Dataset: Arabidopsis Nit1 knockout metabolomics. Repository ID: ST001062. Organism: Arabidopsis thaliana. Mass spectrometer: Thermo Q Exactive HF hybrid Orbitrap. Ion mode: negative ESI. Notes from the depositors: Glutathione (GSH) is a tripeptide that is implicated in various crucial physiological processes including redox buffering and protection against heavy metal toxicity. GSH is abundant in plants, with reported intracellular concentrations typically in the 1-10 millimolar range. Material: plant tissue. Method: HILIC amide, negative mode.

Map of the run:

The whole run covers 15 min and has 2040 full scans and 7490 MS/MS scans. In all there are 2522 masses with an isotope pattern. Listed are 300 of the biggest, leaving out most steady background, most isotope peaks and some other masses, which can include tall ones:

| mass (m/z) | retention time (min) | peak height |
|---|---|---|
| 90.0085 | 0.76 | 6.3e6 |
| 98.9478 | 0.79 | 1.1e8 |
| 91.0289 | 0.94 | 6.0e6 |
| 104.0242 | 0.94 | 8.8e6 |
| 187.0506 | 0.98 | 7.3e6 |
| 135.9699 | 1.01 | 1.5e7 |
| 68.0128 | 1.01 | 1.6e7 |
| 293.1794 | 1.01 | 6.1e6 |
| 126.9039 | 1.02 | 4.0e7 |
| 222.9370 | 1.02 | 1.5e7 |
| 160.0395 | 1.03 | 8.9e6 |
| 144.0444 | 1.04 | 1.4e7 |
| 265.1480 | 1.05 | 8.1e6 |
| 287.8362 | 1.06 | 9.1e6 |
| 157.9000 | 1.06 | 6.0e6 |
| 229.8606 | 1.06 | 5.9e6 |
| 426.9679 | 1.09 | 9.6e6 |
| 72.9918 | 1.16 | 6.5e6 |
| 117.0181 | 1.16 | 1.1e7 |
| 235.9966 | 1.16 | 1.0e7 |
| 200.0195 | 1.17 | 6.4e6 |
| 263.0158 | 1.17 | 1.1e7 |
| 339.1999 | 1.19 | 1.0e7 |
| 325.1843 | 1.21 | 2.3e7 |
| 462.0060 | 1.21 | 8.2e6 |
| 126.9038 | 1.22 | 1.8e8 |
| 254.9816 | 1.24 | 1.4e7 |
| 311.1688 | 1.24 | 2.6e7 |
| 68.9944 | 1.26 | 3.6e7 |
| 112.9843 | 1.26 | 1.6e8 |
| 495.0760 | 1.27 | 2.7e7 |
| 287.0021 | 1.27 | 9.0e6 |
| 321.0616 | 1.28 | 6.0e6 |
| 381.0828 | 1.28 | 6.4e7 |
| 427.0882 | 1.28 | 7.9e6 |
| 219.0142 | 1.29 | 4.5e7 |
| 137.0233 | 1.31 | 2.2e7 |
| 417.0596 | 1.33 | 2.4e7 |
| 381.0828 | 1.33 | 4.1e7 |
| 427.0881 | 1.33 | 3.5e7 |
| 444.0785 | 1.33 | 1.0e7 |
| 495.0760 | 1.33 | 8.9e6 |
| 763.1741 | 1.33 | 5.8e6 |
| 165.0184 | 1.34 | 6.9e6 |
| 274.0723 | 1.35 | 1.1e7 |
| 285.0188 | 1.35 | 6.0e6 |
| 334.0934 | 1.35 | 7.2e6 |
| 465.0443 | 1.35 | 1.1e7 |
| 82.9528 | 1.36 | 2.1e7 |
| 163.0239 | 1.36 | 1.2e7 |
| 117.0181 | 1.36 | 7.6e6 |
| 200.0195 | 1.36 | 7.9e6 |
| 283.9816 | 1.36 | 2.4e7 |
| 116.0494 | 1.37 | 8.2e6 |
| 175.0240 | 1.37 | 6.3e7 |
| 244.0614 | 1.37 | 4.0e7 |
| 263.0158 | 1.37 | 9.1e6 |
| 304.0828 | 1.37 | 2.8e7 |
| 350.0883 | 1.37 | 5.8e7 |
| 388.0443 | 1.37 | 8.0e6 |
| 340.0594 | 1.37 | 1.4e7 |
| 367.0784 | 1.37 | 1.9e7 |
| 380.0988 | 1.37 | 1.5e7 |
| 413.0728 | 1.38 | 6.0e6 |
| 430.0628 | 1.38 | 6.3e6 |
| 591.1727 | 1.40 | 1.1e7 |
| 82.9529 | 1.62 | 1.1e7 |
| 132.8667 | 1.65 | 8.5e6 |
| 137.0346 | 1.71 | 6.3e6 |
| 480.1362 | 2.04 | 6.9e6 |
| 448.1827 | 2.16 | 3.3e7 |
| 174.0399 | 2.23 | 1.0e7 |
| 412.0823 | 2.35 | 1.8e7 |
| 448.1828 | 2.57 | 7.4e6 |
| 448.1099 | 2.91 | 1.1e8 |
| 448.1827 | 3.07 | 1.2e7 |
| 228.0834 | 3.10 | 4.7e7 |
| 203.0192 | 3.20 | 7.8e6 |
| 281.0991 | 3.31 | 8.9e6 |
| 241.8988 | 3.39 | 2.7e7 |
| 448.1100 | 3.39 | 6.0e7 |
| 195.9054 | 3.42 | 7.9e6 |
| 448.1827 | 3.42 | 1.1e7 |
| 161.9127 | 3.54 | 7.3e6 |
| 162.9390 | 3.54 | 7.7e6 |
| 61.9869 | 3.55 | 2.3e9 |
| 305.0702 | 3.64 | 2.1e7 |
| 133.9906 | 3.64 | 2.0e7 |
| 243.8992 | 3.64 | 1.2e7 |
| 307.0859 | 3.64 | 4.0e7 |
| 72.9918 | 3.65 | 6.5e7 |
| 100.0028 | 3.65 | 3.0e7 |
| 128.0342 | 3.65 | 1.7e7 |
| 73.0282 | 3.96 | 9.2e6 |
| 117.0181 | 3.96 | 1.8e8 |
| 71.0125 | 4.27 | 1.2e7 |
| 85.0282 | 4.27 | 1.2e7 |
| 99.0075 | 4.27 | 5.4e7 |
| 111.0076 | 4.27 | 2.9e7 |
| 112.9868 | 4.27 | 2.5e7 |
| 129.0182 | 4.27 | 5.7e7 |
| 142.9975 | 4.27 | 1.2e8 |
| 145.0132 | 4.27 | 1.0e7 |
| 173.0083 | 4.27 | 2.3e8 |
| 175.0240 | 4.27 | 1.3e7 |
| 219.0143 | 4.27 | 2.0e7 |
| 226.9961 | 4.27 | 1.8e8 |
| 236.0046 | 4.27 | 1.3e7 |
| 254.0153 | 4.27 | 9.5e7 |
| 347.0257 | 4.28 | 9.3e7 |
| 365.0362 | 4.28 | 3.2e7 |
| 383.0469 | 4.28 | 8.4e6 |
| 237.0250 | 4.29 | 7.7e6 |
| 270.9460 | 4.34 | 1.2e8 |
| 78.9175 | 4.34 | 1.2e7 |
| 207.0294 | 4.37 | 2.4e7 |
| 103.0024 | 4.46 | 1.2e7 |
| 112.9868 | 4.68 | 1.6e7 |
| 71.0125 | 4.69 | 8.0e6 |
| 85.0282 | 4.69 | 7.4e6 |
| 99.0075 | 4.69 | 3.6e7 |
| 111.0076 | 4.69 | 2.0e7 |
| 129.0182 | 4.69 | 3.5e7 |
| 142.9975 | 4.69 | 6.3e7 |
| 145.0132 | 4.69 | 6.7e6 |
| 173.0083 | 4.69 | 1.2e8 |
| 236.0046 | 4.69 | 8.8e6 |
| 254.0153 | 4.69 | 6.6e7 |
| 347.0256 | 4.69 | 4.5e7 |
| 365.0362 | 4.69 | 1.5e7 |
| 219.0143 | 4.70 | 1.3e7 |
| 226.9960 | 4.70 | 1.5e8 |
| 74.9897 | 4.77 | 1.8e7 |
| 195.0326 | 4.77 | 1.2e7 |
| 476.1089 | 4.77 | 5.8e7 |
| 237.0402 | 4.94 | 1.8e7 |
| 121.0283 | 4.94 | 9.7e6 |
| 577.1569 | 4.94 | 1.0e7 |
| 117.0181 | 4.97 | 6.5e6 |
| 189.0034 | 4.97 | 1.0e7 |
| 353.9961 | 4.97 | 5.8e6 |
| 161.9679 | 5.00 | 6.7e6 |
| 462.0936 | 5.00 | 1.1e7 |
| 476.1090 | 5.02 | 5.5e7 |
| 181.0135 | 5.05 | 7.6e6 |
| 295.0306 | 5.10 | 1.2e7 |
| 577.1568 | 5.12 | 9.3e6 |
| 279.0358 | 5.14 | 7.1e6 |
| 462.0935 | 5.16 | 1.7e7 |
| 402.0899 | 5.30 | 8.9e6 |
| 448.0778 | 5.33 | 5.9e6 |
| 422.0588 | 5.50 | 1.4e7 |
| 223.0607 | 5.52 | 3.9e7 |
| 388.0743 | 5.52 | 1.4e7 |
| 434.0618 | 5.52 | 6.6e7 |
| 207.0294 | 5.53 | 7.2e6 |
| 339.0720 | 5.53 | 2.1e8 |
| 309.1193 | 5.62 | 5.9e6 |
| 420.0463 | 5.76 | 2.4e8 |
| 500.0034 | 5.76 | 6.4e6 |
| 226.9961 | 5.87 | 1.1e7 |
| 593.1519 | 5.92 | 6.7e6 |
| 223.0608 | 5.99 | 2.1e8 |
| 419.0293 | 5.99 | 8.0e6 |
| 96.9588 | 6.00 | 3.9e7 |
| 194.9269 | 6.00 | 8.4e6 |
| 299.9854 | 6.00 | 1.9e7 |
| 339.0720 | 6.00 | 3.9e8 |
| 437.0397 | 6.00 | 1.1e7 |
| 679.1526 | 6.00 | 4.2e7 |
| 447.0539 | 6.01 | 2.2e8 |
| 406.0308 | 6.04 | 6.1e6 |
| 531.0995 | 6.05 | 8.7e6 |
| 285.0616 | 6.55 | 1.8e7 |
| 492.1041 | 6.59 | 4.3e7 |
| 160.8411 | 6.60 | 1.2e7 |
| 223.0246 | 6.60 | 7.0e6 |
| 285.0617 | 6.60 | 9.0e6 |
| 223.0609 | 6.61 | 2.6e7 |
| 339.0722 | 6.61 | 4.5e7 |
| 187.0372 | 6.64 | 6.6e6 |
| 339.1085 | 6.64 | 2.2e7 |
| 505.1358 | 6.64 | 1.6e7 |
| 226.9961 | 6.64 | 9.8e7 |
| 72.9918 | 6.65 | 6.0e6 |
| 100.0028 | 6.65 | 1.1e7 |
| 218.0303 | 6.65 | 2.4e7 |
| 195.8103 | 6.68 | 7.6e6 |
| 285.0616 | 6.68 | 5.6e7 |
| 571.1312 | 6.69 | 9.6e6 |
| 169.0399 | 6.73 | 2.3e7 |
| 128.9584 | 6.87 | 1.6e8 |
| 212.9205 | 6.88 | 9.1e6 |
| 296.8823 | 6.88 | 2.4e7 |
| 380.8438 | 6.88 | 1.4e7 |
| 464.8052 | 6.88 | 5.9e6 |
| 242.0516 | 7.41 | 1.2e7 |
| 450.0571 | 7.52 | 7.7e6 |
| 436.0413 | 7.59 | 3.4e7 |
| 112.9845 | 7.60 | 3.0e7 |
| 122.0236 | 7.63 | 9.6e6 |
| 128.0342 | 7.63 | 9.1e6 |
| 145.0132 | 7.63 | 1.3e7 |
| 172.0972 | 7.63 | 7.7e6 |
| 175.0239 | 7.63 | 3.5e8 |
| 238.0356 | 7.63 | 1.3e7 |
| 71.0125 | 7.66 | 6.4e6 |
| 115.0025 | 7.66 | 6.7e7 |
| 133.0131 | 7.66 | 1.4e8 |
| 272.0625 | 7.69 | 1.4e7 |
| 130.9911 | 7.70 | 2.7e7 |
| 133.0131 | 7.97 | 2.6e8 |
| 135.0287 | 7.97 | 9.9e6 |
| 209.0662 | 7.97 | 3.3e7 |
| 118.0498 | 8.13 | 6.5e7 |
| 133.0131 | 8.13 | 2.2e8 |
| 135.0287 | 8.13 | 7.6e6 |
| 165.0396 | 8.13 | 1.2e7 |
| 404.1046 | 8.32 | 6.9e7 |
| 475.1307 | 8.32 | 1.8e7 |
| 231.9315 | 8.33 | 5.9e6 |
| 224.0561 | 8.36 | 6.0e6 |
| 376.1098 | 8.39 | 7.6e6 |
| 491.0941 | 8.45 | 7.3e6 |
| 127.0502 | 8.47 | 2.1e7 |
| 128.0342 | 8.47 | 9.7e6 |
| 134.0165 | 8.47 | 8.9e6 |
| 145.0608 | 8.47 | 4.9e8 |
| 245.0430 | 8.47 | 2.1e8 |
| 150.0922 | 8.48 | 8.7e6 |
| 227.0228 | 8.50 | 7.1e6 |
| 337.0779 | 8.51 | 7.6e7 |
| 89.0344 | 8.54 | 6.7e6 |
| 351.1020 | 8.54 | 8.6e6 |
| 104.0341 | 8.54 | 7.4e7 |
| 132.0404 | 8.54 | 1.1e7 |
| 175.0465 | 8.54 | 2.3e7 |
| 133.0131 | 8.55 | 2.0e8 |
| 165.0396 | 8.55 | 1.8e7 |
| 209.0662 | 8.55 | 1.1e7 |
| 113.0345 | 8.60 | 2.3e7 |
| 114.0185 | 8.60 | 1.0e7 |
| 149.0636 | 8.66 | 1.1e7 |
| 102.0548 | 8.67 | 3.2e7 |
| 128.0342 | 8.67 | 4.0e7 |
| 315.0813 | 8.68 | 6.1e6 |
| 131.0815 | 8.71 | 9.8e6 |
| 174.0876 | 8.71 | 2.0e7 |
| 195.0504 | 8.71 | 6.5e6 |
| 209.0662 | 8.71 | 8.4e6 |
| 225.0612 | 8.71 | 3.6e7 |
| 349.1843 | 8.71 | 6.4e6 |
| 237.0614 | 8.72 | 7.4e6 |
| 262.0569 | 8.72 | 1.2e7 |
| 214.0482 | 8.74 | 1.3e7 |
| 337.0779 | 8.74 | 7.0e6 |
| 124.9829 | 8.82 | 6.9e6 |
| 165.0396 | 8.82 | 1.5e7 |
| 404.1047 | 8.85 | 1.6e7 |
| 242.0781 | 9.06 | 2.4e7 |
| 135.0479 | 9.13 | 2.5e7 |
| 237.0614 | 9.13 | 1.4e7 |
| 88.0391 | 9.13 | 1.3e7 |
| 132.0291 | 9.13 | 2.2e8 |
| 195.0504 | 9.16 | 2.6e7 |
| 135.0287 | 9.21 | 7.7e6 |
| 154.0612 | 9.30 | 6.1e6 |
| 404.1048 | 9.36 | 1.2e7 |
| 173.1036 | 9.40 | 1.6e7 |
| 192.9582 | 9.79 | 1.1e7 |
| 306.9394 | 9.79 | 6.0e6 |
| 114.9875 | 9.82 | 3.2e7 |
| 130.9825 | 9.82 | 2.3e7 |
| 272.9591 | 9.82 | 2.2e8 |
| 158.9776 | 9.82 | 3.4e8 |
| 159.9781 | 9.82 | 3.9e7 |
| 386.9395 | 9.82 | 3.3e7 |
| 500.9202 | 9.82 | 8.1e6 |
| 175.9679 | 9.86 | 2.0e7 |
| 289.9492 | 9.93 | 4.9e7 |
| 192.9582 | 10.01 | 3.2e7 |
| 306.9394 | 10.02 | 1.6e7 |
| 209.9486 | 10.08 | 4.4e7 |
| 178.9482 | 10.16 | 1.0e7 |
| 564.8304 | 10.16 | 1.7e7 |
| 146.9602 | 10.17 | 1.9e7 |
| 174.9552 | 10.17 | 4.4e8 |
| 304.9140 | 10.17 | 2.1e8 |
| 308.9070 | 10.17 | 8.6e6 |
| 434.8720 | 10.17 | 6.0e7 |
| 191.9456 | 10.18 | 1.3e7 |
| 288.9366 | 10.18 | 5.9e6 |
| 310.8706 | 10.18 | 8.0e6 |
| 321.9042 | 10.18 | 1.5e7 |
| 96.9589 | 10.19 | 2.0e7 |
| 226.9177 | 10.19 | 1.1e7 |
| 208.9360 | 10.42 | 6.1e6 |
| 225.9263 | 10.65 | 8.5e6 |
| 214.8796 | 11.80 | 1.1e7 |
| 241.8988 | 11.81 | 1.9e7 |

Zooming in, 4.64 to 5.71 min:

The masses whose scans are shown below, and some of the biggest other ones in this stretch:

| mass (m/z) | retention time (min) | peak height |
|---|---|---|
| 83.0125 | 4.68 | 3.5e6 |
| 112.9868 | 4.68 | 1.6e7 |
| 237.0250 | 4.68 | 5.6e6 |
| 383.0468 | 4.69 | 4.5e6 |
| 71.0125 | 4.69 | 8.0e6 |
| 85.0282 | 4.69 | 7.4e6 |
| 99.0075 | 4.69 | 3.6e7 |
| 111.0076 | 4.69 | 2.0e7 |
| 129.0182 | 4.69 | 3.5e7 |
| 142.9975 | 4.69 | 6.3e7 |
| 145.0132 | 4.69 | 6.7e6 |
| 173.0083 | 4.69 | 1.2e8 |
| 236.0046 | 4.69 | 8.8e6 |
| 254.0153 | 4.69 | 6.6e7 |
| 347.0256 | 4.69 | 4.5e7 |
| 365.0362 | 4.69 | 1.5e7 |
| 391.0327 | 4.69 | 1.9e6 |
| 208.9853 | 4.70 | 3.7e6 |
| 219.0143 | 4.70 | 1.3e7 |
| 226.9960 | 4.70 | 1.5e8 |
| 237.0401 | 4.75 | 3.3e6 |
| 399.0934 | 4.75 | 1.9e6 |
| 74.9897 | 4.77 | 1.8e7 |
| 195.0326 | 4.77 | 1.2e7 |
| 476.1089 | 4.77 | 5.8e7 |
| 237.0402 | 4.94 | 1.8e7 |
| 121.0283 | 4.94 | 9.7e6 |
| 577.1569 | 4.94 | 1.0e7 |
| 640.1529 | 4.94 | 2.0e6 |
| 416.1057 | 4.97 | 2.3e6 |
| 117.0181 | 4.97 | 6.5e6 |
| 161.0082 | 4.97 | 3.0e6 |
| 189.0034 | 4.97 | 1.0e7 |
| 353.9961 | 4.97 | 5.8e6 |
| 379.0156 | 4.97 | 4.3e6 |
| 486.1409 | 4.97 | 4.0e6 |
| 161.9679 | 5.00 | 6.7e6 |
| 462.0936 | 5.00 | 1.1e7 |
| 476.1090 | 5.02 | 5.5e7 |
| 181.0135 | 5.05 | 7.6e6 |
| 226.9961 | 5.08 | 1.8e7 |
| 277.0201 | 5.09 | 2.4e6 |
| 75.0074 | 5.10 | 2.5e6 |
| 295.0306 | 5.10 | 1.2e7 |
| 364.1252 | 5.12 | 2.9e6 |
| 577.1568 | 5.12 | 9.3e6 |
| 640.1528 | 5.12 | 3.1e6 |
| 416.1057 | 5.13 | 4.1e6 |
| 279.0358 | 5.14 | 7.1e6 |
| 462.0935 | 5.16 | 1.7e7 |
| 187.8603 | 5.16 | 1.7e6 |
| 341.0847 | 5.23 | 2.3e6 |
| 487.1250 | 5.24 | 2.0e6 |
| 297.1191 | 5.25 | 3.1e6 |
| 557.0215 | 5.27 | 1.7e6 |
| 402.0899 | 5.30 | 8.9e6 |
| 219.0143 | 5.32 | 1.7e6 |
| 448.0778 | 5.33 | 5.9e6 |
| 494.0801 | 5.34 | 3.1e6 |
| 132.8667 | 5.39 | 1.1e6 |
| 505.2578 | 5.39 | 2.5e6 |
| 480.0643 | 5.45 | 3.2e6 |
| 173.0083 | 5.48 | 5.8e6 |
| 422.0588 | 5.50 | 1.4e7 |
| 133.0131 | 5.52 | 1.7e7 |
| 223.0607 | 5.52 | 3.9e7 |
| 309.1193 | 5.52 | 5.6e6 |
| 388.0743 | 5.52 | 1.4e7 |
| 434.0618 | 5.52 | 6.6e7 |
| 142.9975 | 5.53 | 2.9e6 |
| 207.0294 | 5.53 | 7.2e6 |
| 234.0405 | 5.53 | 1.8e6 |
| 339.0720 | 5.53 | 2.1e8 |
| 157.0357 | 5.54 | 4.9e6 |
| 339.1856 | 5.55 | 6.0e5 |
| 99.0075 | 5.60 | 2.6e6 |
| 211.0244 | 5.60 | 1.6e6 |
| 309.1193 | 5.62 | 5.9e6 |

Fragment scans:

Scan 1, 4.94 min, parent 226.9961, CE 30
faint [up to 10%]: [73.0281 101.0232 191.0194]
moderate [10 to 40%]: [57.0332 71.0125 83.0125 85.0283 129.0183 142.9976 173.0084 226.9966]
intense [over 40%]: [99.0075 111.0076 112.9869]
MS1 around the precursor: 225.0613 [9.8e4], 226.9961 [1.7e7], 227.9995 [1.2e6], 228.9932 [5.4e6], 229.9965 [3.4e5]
C6H8ClO7-; most likely C6H9ClO7 as [M-H]-. No structure assigned.
Ranked candidates:
  O=C1OC(C(O)CO)C2(O)OC12O as [M+Cl]-: 0.08
  5-[(1S)-1,2-dihydroxyethyl]-4-hydroperoxyoxolane-2,3-dione, O=C1OC(C(O)CO)C(OO)C1=O as [M+Cl]-: 0.07
  5-[(1S)-1,2-dihydroxyethyl]-3,3-dihydroxyoxolane-2,4-dione, O=C1OC(C(O)CO)C(=O)C1(O)O as [M+Cl]-: 0.06
  O=C(O)C(O)C(O)C(Cl)C(O)C(=O)O as [M-H]- (in silico): 0.04
  none of these: 0.75
Peak formulas, by exact mass:
  226.9966 = C6H8ClO7- precursor
  173.0084 = C6H5O6-
  142.9976 = C5H3O5-
  129.0183 = C5H5O4- (CH3ClO3 lost)
  112.9869 = C4HO4-
  111.0076 = C5H3O3-
  99.0075 = C4H3O3-
  85.0283 = C4H5O2-
  83.0125 = C4H3O2-
  73.0281 = C3H5O2-
  71.0125 = C3H3O2-
  57.0332 = C3H5O-

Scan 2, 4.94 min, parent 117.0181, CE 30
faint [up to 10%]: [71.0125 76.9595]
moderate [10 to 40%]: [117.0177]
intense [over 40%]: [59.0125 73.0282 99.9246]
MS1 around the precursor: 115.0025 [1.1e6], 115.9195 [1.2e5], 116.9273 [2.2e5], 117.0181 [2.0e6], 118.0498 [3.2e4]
Neutral losses: CO2 to 73.0282. Fragments with one fitting formula: 73.0282 C3H5O2-, 71.0125 C3H3O2-, 59.0125 C2H3O2-. No formula scored well. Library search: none.

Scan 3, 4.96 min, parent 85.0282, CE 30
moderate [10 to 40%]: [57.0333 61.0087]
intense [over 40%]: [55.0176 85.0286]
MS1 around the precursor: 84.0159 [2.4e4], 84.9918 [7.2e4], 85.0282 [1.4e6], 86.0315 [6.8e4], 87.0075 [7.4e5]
Appears at about the same time as scan 1, whose fragments include this mass, so it may be a piece broken off in the ion source. Going by this scan only: C4H5O2-; most likely C4H6O2 as [M-H]-. No structure assigned.
Peak formulas, by exact mass:
  85.0286 = C4H5O2- precursor
  57.0333 = C3H5O- (CO lost)
  55.0176 = C3H3O- (CH2O lost)

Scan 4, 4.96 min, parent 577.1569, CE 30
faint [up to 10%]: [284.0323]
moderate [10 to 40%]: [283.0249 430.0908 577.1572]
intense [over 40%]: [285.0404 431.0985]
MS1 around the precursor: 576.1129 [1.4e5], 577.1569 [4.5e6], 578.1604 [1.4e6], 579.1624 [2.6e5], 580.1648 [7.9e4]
[M-H]- of C27H30O14; probably Kaempferitrin, CC1OC(Oc2cc(O)c3c(=O)c(OC4OC(C)C(O)C(O)C4O)c(-c4ccc(O)cc4)oc3c2)C(O)C(O)C1O or a near isomer.

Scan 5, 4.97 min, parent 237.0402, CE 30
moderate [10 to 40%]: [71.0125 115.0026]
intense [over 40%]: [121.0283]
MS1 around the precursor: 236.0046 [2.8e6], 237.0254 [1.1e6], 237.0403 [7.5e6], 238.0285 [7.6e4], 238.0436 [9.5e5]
[M-H]- of C11H10O6; best candidate, uncertain: 2-(benzoyloxy)butanedioic acid, O=C(O)CC(OC(=O)c1ccccc1)C(=O)O.
Ranked candidates for C11H10O6 [M-H]-:
  2-(benzoyloxy)butanedioic acid, O=C(O)CC(OC(=O)c1ccccc1)C(=O)O: 0.70
  none of these: 0.30
Peak formulas, by exact mass:
  121.0283 = C7H5O2-
  115.0026 = C4H3O4-
  71.0125 = C3H3O2-

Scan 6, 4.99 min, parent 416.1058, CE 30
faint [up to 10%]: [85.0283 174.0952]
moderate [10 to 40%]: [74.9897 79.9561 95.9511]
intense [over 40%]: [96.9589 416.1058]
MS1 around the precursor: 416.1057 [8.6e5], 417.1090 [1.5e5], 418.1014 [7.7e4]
No formula scored well. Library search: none.

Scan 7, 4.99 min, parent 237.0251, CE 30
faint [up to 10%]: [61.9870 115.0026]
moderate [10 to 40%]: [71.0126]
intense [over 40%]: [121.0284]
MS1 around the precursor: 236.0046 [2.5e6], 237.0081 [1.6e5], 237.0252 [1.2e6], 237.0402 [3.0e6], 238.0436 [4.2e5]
Ion formula C7H9O9-; adduct and structure open. Another ion of the same compound would help confirm this. The spectrum may be mixed.

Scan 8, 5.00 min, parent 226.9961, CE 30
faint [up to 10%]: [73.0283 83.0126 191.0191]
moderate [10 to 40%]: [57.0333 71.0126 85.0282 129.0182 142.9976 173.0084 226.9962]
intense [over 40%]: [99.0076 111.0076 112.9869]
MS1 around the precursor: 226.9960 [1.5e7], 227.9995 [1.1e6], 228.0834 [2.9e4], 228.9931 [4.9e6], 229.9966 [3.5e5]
Comes out with scan 7, and the two masses fit one molecule, C6H8O7, as [M+HCOO]- there and [M+Cl]- here. So this ion is probably C6H8ClO7-.
Ranked candidates:
  O=C1OC(C(O)CO)C2(O)OC12O as [M+Cl]-: 0.08
  5-[(1S)-1,2-dihydroxyethyl]-4-hydroperoxyoxolane-2,3-dione, O=C1OC(C(O)CO)C(OO)C1=O as [M+Cl]-: 0.07
  5-[(1S)-1,2-dihydroxyethyl]-3,3-dihydroxyoxolane-2,4-dione, O=C1OC(C(O)CO)C(=O)C1(O)O as [M+Cl]-: 0.06
  O=C(O)C(O)C(O)C(Cl)C(O)C(=O)O as [M-H]- (in silico): 0.04
  none of these: 0.75
Peak formulas, by exact mass:
  226.9962 = C6H8ClO7- precursor
  191.0191 = C6H7O7- (HCl lost)
  173.0084 = C6H5O6-
  142.9976 = C5H3O5-
  129.0182 = C5H5O4- (CH3ClO3 lost)
  112.9869 = C4HO4-
  111.0076 = C5H3O3-
  99.0076 = C4H3O3-
  85.0282 = C4H5O2-
  83.0126 = C4H3O2-
  73.0283 = C3H5O2-
  71.0126 = C3H3O2-
  57.0333 = C3H5O-

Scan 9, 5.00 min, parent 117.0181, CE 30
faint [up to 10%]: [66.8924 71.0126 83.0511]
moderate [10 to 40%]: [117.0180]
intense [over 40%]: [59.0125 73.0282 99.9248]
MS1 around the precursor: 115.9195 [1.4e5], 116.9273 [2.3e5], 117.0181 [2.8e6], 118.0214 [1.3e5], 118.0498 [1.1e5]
Neutral losses: CO2 to 73.0282. Fragments with one fitting formula: 73.0282 C3H5O2-, 71.0126 C3H3O2-, 59.0125 C2H3O2-. No formula scored well. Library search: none.

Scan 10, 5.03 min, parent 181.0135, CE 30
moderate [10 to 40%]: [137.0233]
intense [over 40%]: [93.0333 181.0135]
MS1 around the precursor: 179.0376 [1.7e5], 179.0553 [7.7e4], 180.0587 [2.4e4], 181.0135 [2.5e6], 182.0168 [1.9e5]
C8H5O5-; most likely C8H6O5 as [M-H]-. No structure assigned.
Ranked candidates for C8H6O5 [M-H]-:
  2-hydroxyisophthalic acid, O=C(O)c1cccc(C(=O)O)c1O: 0.22
  4-Hydroxyisophthalic acid, O=C(O)c1ccc(O)c(C(=O)O)c1: 0.08
  5-Hydroxyisophthalic acid, O=C(O)c1cc(O)cc(C(=O)O)c1: 0.07
  3-Hydroxyphthalic acid, O=C(O)c1cccc(O)c1C(=O)O: 0.06
  2-Hydroxyterephthalic acid, O=C(O)c1ccc(C(=O)O)c(O)c1: 0.05
  none of these: 0.52
Peak formulas, by exact mass:
  181.0135 = C8H5O5- precursor
  137.0233 = C7H5O3- (CO2 lost)
  93.0333 = C6H5O- (C2O4 lost)

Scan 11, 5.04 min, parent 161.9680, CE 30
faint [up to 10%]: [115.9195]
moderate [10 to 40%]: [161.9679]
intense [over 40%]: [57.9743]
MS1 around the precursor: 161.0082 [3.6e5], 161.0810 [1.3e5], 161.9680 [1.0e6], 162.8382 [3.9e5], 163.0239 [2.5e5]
Reads as inorganic or metal-containing ion.

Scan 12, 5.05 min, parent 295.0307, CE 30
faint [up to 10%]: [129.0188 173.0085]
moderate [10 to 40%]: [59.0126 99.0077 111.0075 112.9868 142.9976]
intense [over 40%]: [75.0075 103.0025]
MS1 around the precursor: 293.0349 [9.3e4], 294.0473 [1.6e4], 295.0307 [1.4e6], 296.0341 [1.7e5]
C9H11O11-; most likely C9H12O11 as [M-H]-. No structure assigned.
Peak formulas, by exact mass:
  173.0085 = C6H5O6-
  142.9976 = C5H3O5-
  112.9868 = C4HO4-
  111.0075 = C5H3O3-
  103.0025 = C3H3O4-
  99.0077 = C4H3O3-
  75.0075 = C2H3O3-
  59.0126 = C2H3O2-

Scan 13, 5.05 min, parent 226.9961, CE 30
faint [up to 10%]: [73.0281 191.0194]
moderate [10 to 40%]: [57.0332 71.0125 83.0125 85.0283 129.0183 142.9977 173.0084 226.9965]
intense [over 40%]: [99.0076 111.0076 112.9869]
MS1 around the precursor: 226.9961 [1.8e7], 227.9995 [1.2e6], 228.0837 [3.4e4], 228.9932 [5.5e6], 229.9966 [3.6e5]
C6H8ClO7-; most likely C6H9ClO7 as [M-H]-. No structure assigned.
Ranked candidates:
  O=C1OC(C(O)CO)C2(O)OC12O as [M+Cl]-: 0.08
  5-[(1S)-1,2-dihydroxyethyl]-4-hydroperoxyoxolane-2,3-dione, O=C1OC(C(O)CO)C(OO)C1=O as [M+Cl]-: 0.07
  5-[(1S)-1,2-dihydroxyethyl]-3,3-dihydroxyoxolane-2,4-dione, O=C1OC(C(O)CO)C(=O)C1(O)O as [M+Cl]-: 0.06
  O=C(O)C(O)C(O)C(Cl)C(O)C(=O)O as [M-H]- (in silico): 0.04
  none of these: 0.75
Peak formulas, by exact mass:
  226.9965 = C6H8ClO7- precursor
  173.0084 = C6H5O6-
  142.9977 = C5H3O5-
  129.0183 = C5H5O4- (CH3ClO3 lost)
  112.9869 = C4HO4-
  111.0076 = C5H3O3-
  99.0076 = C4H3O3-
  85.0283 = C4H5O2-
  83.0125 = C4H3O2-
  73.0281 = C3H5O2-
  71.0125 = C3H3O2-
  57.0332 = C3H5O-

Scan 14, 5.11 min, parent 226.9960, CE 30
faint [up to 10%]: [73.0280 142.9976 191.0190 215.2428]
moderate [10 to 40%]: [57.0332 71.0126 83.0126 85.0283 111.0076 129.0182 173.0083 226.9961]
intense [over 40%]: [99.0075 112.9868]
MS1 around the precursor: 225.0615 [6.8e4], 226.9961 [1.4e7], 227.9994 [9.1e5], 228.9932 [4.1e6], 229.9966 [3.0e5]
C6H8ClO7-; most likely C6H9ClO7 as [M-H]-. No structure assigned.
Ranked candidates:
  O=C1OC(C(O)CO)C2(O)OC12O as [M+Cl]-: 0.08
  5-[(1S)-1,2-dihydroxyethyl]-4-hydroperoxyoxolane-2,3-dione, O=C1OC(C(O)CO)C(OO)C1=O as [M+Cl]-: 0.07
  5-[(1S)-1,2-dihydroxyethyl]-3,3-dihydroxyoxolane-2,4-dione, O=C1OC(C(O)CO)C(=O)C1(O)O as [M+Cl]-: 0.06
  O=C(O)C(O)C(O)C(Cl)C(O)C(=O)O as [M-H]- (in silico): 0.04
  none of these: 0.75
Peak formulas, by exact mass:
  226.9961 = C6H8ClO7- precursor
  173.0083 = C6H5O6-
  142.9976 = C5H3O5-
  129.0182 = C5H5O4- (CH3ClO3 lost)
  112.9868 = C4HO4-
  111.0076 = C5H3O3-
  99.0075 = C4H3O3-
  85.0283 = C4H5O2-
  83.0126 = C4H3O2-
  73.0280 = C3H5O2-
  71.0126 = C3H3O2-
  57.0332 = C3H5O-

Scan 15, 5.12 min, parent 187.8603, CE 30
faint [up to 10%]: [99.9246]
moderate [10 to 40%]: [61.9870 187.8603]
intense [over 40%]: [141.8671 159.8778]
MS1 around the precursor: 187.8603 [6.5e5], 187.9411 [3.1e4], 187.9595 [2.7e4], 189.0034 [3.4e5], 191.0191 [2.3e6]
Reads as inorganic or metal-containing ion.

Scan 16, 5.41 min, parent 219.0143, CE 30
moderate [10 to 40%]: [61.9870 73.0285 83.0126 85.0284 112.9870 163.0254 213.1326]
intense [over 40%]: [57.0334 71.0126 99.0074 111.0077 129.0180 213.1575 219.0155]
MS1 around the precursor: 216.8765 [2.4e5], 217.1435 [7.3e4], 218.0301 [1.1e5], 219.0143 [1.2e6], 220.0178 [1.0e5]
Candidate ion formulas, none certain: C7H7O8- 0.93. Under C7H7O8-: fragment formulas: 129.0180 C5H5O4-, 112.9870 C4HO4-, 111.0077 C5H3O3-, 99.0074 C4H3O3-, 85.0284 C4H5O2-, 83.0126 C4H3O2-, 73.0285 C3H5O2-, 71.0126 C3H3O2-, 57.0334 C3H5O-. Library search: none.

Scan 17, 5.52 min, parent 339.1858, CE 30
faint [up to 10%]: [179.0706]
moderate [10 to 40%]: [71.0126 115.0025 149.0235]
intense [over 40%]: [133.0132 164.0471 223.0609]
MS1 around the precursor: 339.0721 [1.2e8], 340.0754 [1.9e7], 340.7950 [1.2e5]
Fragments with one fitting formula: 115.0025 C4H3O4-, 71.0126 C3H3O2-. Candidate ion formulas, none certain: C15H31O6S- 0.41. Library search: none. The spectrum may be mixed.

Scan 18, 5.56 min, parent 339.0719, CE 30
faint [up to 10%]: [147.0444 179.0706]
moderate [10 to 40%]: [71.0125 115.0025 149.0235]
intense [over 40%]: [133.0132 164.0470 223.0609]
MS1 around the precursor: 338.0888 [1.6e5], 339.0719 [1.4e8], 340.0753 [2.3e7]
Likely Sinapoyl malate, COc1cc(C=CC(=O)OC(CC(=O)O)C(=O)O)cc(OC)c1O (C15H16O9, [M-H]-). Likely class: Cinnamic acids and derivatives.
Ranked candidates for C15H16O9 [M-H]-:
  Sinapoyl malate, COc1cc(C=CC(=O)OC(CC(=O)O)C(=O)O)cc(OC)c1O: 0.85
  none of these: 0.15
Peak formulas, by exact mass:
  179.0706 = C10H11O3-
  164.0470 = C9H8O3-•
  149.0235 = C8H5O3-
  133.0132 = C4H5O5-
  115.0025 = C4H3O4-
  71.0125 = C3H3O2-

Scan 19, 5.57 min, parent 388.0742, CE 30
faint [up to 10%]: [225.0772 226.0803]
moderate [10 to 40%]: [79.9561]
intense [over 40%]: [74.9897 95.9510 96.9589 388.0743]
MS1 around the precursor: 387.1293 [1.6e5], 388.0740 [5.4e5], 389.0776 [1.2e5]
Candidate ion formulas, none certain: C15H19ClN3O5S- 0.09. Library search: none.

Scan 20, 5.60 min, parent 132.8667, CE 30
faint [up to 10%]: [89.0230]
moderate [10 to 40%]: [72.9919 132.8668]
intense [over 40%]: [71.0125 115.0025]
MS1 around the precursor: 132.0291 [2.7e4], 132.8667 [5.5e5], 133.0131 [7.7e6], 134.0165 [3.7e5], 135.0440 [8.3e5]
No formula scored well. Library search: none. The spectrum may be mixed.

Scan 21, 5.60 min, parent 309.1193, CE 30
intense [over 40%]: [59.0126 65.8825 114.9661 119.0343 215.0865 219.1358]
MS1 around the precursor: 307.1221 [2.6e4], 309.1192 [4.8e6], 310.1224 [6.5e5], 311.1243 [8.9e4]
Ion formula probably C12H21O9-. This scan alone may not settle the call. Some main peaks are unassigned, so the spectrum may be mixed.

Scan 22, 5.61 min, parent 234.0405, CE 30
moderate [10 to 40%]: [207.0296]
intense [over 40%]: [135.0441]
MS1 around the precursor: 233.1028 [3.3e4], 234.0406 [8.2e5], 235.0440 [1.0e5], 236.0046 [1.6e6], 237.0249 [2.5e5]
Ion formula probably C11H8NO5-.
Peak formulas, by exact mass:
  135.0441 = C8H7O2- (C3HNO3 lost)

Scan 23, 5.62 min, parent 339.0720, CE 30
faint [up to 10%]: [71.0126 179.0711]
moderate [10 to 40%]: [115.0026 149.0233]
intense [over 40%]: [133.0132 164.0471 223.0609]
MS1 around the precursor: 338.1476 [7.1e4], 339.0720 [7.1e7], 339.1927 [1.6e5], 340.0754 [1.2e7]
Ion formula C15H15O9-; adduct and structure open. Likely class: Cinnamic acids and derivatives.
Peak formulas, by exact mass:
  164.0471 = C9H8O3-•
  149.0233 = C8H5O3-
  133.0132 = C4H5O5-
  115.0026 = C4H3O4-
  71.0126 = C3H3O2-

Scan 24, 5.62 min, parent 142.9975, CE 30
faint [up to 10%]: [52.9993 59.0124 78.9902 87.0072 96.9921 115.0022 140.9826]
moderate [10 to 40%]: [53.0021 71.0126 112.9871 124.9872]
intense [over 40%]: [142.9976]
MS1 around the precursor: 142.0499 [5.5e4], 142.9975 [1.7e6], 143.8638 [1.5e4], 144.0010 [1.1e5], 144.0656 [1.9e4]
Ion formula C5H3O5-; adduct and structure open.
Peak formulas, by exact mass:
  142.9976 = C5H3O5- precursor
  115.0022 = C4H3O4- (CO lost)
  112.9871 = C4HO4- (CH2O lost)
  96.9921 = C4HO3- (CH2O2 lost)
  87.0072 = C3H3O3- (C2O2 lost)
  71.0126 = C3H3O2- (C2O3 lost)
  59.0124 = C2H3O2- (C3O3 lost)
  53.0021 = C3HO- (C2H2O4 lost)

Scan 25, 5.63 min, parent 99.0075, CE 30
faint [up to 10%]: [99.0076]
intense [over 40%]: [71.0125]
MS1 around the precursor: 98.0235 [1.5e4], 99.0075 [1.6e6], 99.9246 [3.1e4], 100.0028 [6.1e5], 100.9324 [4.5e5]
Ion formula probably C4H3O3-.
Peak formulas, by exact mass:
  99.0076 = C4H3O3- precursor
  71.0125 = C3H3O2- (CO lost)

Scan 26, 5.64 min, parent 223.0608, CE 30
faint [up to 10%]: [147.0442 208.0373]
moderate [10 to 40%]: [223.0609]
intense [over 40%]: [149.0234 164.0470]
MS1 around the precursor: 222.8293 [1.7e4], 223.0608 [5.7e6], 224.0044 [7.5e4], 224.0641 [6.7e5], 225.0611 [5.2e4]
Ion formula C11H11O5-; adduct and structure open. Likely class: Cinnamic acids and derivatives.
Peak formulas, by exact mass:
  223.0609 = C11H11O5- precursor
  164.0470 = C9H8O3-•
  149.0234 = C8H5O3- (C3H6O2 lost)
  147.0442 = C9H7O2- (C2H4O3 lost)

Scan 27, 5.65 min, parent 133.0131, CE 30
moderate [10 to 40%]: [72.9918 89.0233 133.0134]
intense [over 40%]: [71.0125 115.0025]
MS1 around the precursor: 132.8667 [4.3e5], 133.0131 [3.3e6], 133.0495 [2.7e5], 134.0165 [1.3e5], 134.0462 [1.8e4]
Ion formula C4H5O5-; adduct and structure open.
Peak formulas, by exact mass:
  133.0134 = C4H5O5- precursor
  115.0025 = C4H3O4- (H2O lost)
  89.0233 = C3H5O3- (CO2 lost)
  72.9918 = C2HO3- (C2H4O2 lost)
  71.0125 = C3H3O2- (CH2O3 lost)

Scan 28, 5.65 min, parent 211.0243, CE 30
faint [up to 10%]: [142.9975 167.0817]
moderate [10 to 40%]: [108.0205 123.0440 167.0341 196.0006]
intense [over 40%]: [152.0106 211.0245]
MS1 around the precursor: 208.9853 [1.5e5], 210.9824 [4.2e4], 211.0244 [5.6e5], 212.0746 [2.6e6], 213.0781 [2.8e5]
C9H7O6-; most likely C9H8O6 as [M-H]-. No structure assigned.
Ranked candidates for C9H8O6 [M-H]-:
  5-Carboxyvanillic acid, COc1cc(C(=O)O)cc(C(=O)O)c1O: 0.25
  none of these: 0.75
Peak formulas, by exact mass:
  211.0245 = C9H7O6- precursor
  167.0341 = C8H7O4- (CO2 lost)
  152.0106 = C7H4O4-•
  142.9975 = C5H3O5- (C4H4O lost)
  123.0440 = C7H7O2- (C2O4 lost)
  108.0205 = C6H4O2-•

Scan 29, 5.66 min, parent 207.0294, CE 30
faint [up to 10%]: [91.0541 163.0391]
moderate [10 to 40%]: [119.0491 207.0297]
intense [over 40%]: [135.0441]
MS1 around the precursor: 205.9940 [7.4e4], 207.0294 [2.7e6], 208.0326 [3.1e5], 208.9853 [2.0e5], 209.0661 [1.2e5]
Ion formula C10H7O5-; adduct and structure open.
Peak formulas, by exact mass:
  207.0297 = C10H7O5- precursor
  135.0441 = C8H7O2- (C2O3 lost)
  119.0491 = C8H7O- (C2O4 lost)
  91.0541 = C7H7-

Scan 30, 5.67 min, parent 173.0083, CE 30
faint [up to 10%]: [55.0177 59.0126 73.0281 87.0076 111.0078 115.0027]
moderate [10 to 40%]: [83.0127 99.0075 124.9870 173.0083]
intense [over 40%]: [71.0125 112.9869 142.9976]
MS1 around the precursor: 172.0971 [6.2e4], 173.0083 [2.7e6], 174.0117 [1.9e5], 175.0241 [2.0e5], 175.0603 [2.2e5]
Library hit: Dehydroascorbic acid; C6H6O6; [M-H]-; O=C1OC(C(O)CO)C(=O)C1=O. Belongs to Lactones.
Peak formulas, by exact mass:
  173.0083 = C6H5O6- precursor
  142.9976 = C5H3O5- (CH2O lost)
  115.0027 = C4H3O4- (C2H2O2 lost)
  112.9869 = C4HO4- (C2H4O2 lost)
  111.0078 = C5H3O3- (CH2O3 lost)
  99.0075 = C4H3O3- (C2H2O3 lost)
  87.0076 = C3H3O3- (C3H2O3 lost)
  83.0127 = C4H3O2- (C2H2O4 lost)
  73.0281 = C3H5O2- (C3O4 lost)
  71.0125 = C3H3O2-
  59.0126 = C2H3O2- acetate or sugar cross-ring ion
  55.0177 = C3H3O-

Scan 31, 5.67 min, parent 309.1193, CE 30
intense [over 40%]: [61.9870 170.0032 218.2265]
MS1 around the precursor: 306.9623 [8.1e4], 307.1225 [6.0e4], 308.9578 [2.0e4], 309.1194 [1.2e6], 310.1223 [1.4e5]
Ion formula probably C12H21O9-. This scan alone may not settle the call. Some main peaks are unassigned, so the spectrum may be mixed.

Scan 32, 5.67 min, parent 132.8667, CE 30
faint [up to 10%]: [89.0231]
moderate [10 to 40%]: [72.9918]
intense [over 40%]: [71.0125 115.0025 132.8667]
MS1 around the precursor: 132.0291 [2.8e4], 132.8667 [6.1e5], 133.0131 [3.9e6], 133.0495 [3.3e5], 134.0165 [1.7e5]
No formula scored well. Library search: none. The spectrum may be mixed.

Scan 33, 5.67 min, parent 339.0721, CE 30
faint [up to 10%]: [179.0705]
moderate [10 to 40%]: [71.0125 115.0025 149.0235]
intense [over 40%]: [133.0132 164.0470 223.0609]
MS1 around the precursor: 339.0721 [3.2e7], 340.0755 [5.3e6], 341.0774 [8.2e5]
Ion formula C15H15O9-; adduct and structure open. Likely class: Cinnamic acids and derivatives.
Peak formulas, by exact mass:
  179.0705 = C10H11O3-
  164.0470 = C9H8O3-•
  149.0235 = C8H5O3-
  133.0132 = C4H5O5-
  115.0025 = C4H3O4-
  71.0125 = C3H3O2-

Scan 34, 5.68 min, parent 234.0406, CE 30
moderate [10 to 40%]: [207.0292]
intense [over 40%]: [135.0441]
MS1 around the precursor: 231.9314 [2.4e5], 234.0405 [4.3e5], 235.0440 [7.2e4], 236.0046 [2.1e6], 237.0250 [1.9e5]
Ion formula probably C11H8NO5-.
Peak formulas, by exact mass:
  207.0292 = C10H7O5- (HCN lost)
  135.0441 = C8H7O2- (C3HNO3 lost)

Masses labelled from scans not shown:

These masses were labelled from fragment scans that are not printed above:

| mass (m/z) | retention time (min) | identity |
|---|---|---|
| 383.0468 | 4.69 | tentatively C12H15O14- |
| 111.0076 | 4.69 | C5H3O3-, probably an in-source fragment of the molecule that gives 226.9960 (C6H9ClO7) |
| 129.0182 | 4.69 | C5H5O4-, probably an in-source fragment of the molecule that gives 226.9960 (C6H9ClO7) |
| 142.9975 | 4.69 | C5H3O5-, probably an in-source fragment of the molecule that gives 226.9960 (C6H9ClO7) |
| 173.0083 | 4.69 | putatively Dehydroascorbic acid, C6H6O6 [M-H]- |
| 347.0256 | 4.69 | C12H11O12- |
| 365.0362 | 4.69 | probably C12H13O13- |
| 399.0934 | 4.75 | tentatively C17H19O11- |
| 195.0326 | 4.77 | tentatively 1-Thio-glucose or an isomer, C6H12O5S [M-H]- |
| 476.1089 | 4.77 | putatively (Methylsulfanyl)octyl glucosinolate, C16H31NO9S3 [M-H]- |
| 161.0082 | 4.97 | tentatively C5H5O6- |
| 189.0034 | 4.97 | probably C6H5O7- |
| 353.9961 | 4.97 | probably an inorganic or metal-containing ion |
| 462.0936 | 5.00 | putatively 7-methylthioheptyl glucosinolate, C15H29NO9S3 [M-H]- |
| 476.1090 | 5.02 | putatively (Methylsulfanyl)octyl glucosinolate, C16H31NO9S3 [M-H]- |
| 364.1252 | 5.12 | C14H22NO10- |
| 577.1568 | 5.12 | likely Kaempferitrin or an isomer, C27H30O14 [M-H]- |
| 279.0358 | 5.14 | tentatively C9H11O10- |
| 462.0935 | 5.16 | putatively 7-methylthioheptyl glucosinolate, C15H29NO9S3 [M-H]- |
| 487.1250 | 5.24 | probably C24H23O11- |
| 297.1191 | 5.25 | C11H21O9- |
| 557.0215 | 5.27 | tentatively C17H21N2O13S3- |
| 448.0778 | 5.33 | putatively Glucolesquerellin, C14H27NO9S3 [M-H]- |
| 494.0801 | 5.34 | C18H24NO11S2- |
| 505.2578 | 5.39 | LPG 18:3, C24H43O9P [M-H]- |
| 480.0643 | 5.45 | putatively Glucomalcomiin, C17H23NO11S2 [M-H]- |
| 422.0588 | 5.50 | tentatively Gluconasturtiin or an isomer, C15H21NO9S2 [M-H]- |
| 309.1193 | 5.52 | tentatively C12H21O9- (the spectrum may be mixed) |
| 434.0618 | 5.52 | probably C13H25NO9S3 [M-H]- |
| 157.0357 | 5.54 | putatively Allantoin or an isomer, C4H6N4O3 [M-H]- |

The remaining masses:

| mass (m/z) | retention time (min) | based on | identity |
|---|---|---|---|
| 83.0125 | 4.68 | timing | probably an in-source fragment of the molecule that gives 226.9960 (C6H9ClO7) |
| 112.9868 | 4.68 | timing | probably an in-source fragment of the molecule that gives 226.9960 (C6H9ClO7) |
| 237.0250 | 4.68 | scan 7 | probably C7H9O9- (the spectrum may be mixed), which with 254.0153 fits [M+HCOO]- of C6H8O7 |
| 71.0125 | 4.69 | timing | probably an in-source fragment of the molecule that gives 226.9960 (C6H9ClO7) |
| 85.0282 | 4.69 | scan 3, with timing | C4H5O2-, probably an in-source fragment of the molecule that gives 226.9960 (C6H9ClO7) |
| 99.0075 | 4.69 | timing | probably an in-source fragment of the molecule that gives 226.9960 (C6H9ClO7) |
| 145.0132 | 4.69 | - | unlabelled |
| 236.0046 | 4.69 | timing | probably [M+NO3]- of the molecule that gives 173.0083 (putatively Dehydroascorbic acid) |
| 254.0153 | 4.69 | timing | probably [M+NO3]- of the molecule that gives 237.0250 (C6H8O7) |
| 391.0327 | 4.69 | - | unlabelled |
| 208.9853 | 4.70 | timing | probably [M+Cl]- of the molecule that gives 173.0083 (putatively Dehydroascorbic acid) |
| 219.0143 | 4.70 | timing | probably [M+HCOO]- of the molecule that gives 173.0083 (putatively Dehydroascorbic acid) |
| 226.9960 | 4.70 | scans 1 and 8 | probably C6H9ClO7 [M-H]- |
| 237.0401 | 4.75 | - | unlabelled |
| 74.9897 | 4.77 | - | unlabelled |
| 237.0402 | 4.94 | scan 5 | tentatively 2-(benzoyloxy)butanedioic acid, C11H10O6 [M-H]- |
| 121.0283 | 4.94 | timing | probably an in-source fragment of the molecule that gives 237.0402 (tentatively 2-(benzoyloxy)butanedioic acid) |
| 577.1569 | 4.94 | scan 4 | likely Kaempferitrin or an isomer, C27H30O14 [M-H]- |
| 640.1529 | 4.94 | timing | probably [M+NO3]- of the molecule that gives 577.1569 (likely Kaempferitrin or an isomer) |
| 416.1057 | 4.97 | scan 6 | unlabelled |
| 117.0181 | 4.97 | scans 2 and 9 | unlabelled |
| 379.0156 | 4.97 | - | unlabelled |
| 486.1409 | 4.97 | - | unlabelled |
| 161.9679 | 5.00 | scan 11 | probably an inorganic or metal-containing ion |
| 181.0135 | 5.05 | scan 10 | probably C8H6O5 [M-H]- |
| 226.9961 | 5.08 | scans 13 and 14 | probably C6H9ClO7 [M-H]- |
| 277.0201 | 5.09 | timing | probably [M-H-H2O]- of the molecule that gives 295.0306 (C9H12O11) |
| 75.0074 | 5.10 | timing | probably an in-source fragment of the molecule that gives 295.0306 (C9H12O11) |
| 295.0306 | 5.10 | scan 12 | probably C9H12O11 [M-H]- |
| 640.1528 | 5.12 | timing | probably [M+NO3]- of the molecule that gives 577.1568 (likely Kaempferitrin or an isomer) |
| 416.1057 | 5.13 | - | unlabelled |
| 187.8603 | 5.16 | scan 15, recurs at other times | probably an inorganic or metal-containing ion (perhaps background, or a peak's tail) |
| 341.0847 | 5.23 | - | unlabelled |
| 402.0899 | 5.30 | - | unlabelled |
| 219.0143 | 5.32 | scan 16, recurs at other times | unlabelled (perhaps background, or a peak's tail) |
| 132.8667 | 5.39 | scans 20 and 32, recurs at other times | unlabelled (perhaps background, or a peak's tail) |
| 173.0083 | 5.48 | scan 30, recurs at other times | putatively Dehydroascorbic acid, C6H6O6 [M-H]- (perhaps background, or a peak's tail) |
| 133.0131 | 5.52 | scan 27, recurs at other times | C4H5O5- (perhaps background, or a peak's tail) |
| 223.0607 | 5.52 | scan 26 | C11H11O5- |
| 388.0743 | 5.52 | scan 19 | unlabelled |
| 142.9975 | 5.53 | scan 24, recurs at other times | C5H3O5- (perhaps background, or a peak's tail) |
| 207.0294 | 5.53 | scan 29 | C10H7O5- |
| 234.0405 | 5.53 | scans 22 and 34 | tentatively C11H8NO5- |
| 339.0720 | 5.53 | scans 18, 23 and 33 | likely Sinapoyl malate, C15H16O9 [M-H]- |
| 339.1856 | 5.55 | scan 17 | unlabelled |
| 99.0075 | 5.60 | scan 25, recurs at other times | tentatively C4H3O3- (perhaps background, or a peak's tail) |
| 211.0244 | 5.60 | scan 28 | probably C9H8O6 [M-H]- |
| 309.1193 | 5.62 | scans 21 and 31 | tentatively C12H21O9- (the spectrum may be mixed) |

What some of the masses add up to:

- At 4.68 min, 2 masses probably come from one molecule, C6H8O7: 237.0250 [M+HCOO]- and 254.0153 [M+NO3]-.
- At 4.69 min, 4 masses probably come from one molecule, putatively Dehydroascorbic acid (C6H6O6): 173.0083 [M-H]-, 219.0143 [M+HCOO]-, 208.9853 [M+Cl]- and 236.0046 [M+NO3]-.
- At 4.70 min, 9 masses probably come from one molecule, C6H9ClO7: 226.9960 [M-H]-, 71.0125 fragment, 83.0125 fragment, 85.0282 fragment, 99.0075 fragment, 111.0076 fragment, 112.9868 fragment, 129.0182 fragment and 142.9975 fragment.
- At 4.94 min, 2 masses probably come from one molecule, tentatively 2-(benzoyloxy)butanedioic acid (C11H10O6): 237.0402 [M-H]- and 121.0283 fragment.
- At 4.94 min, 2 masses probably come from one molecule, likely Kaempferitrin or an isomer (C27H30O14): 577.1569 [M-H]- and 640.1529 [M+NO3]-.
- At 5.10 min, 3 masses probably come from one molecule, C9H12O11: 295.0306 [M-H]-, 277.0201 [M-H-H2O]- and 75.0074 fragment.
- At 5.12 min, 2 masses probably come from one molecule, likely Kaempferitrin or an isomer (C27H30O14): 577.1568 [M-H]- and 640.1528 [M+NO3]-.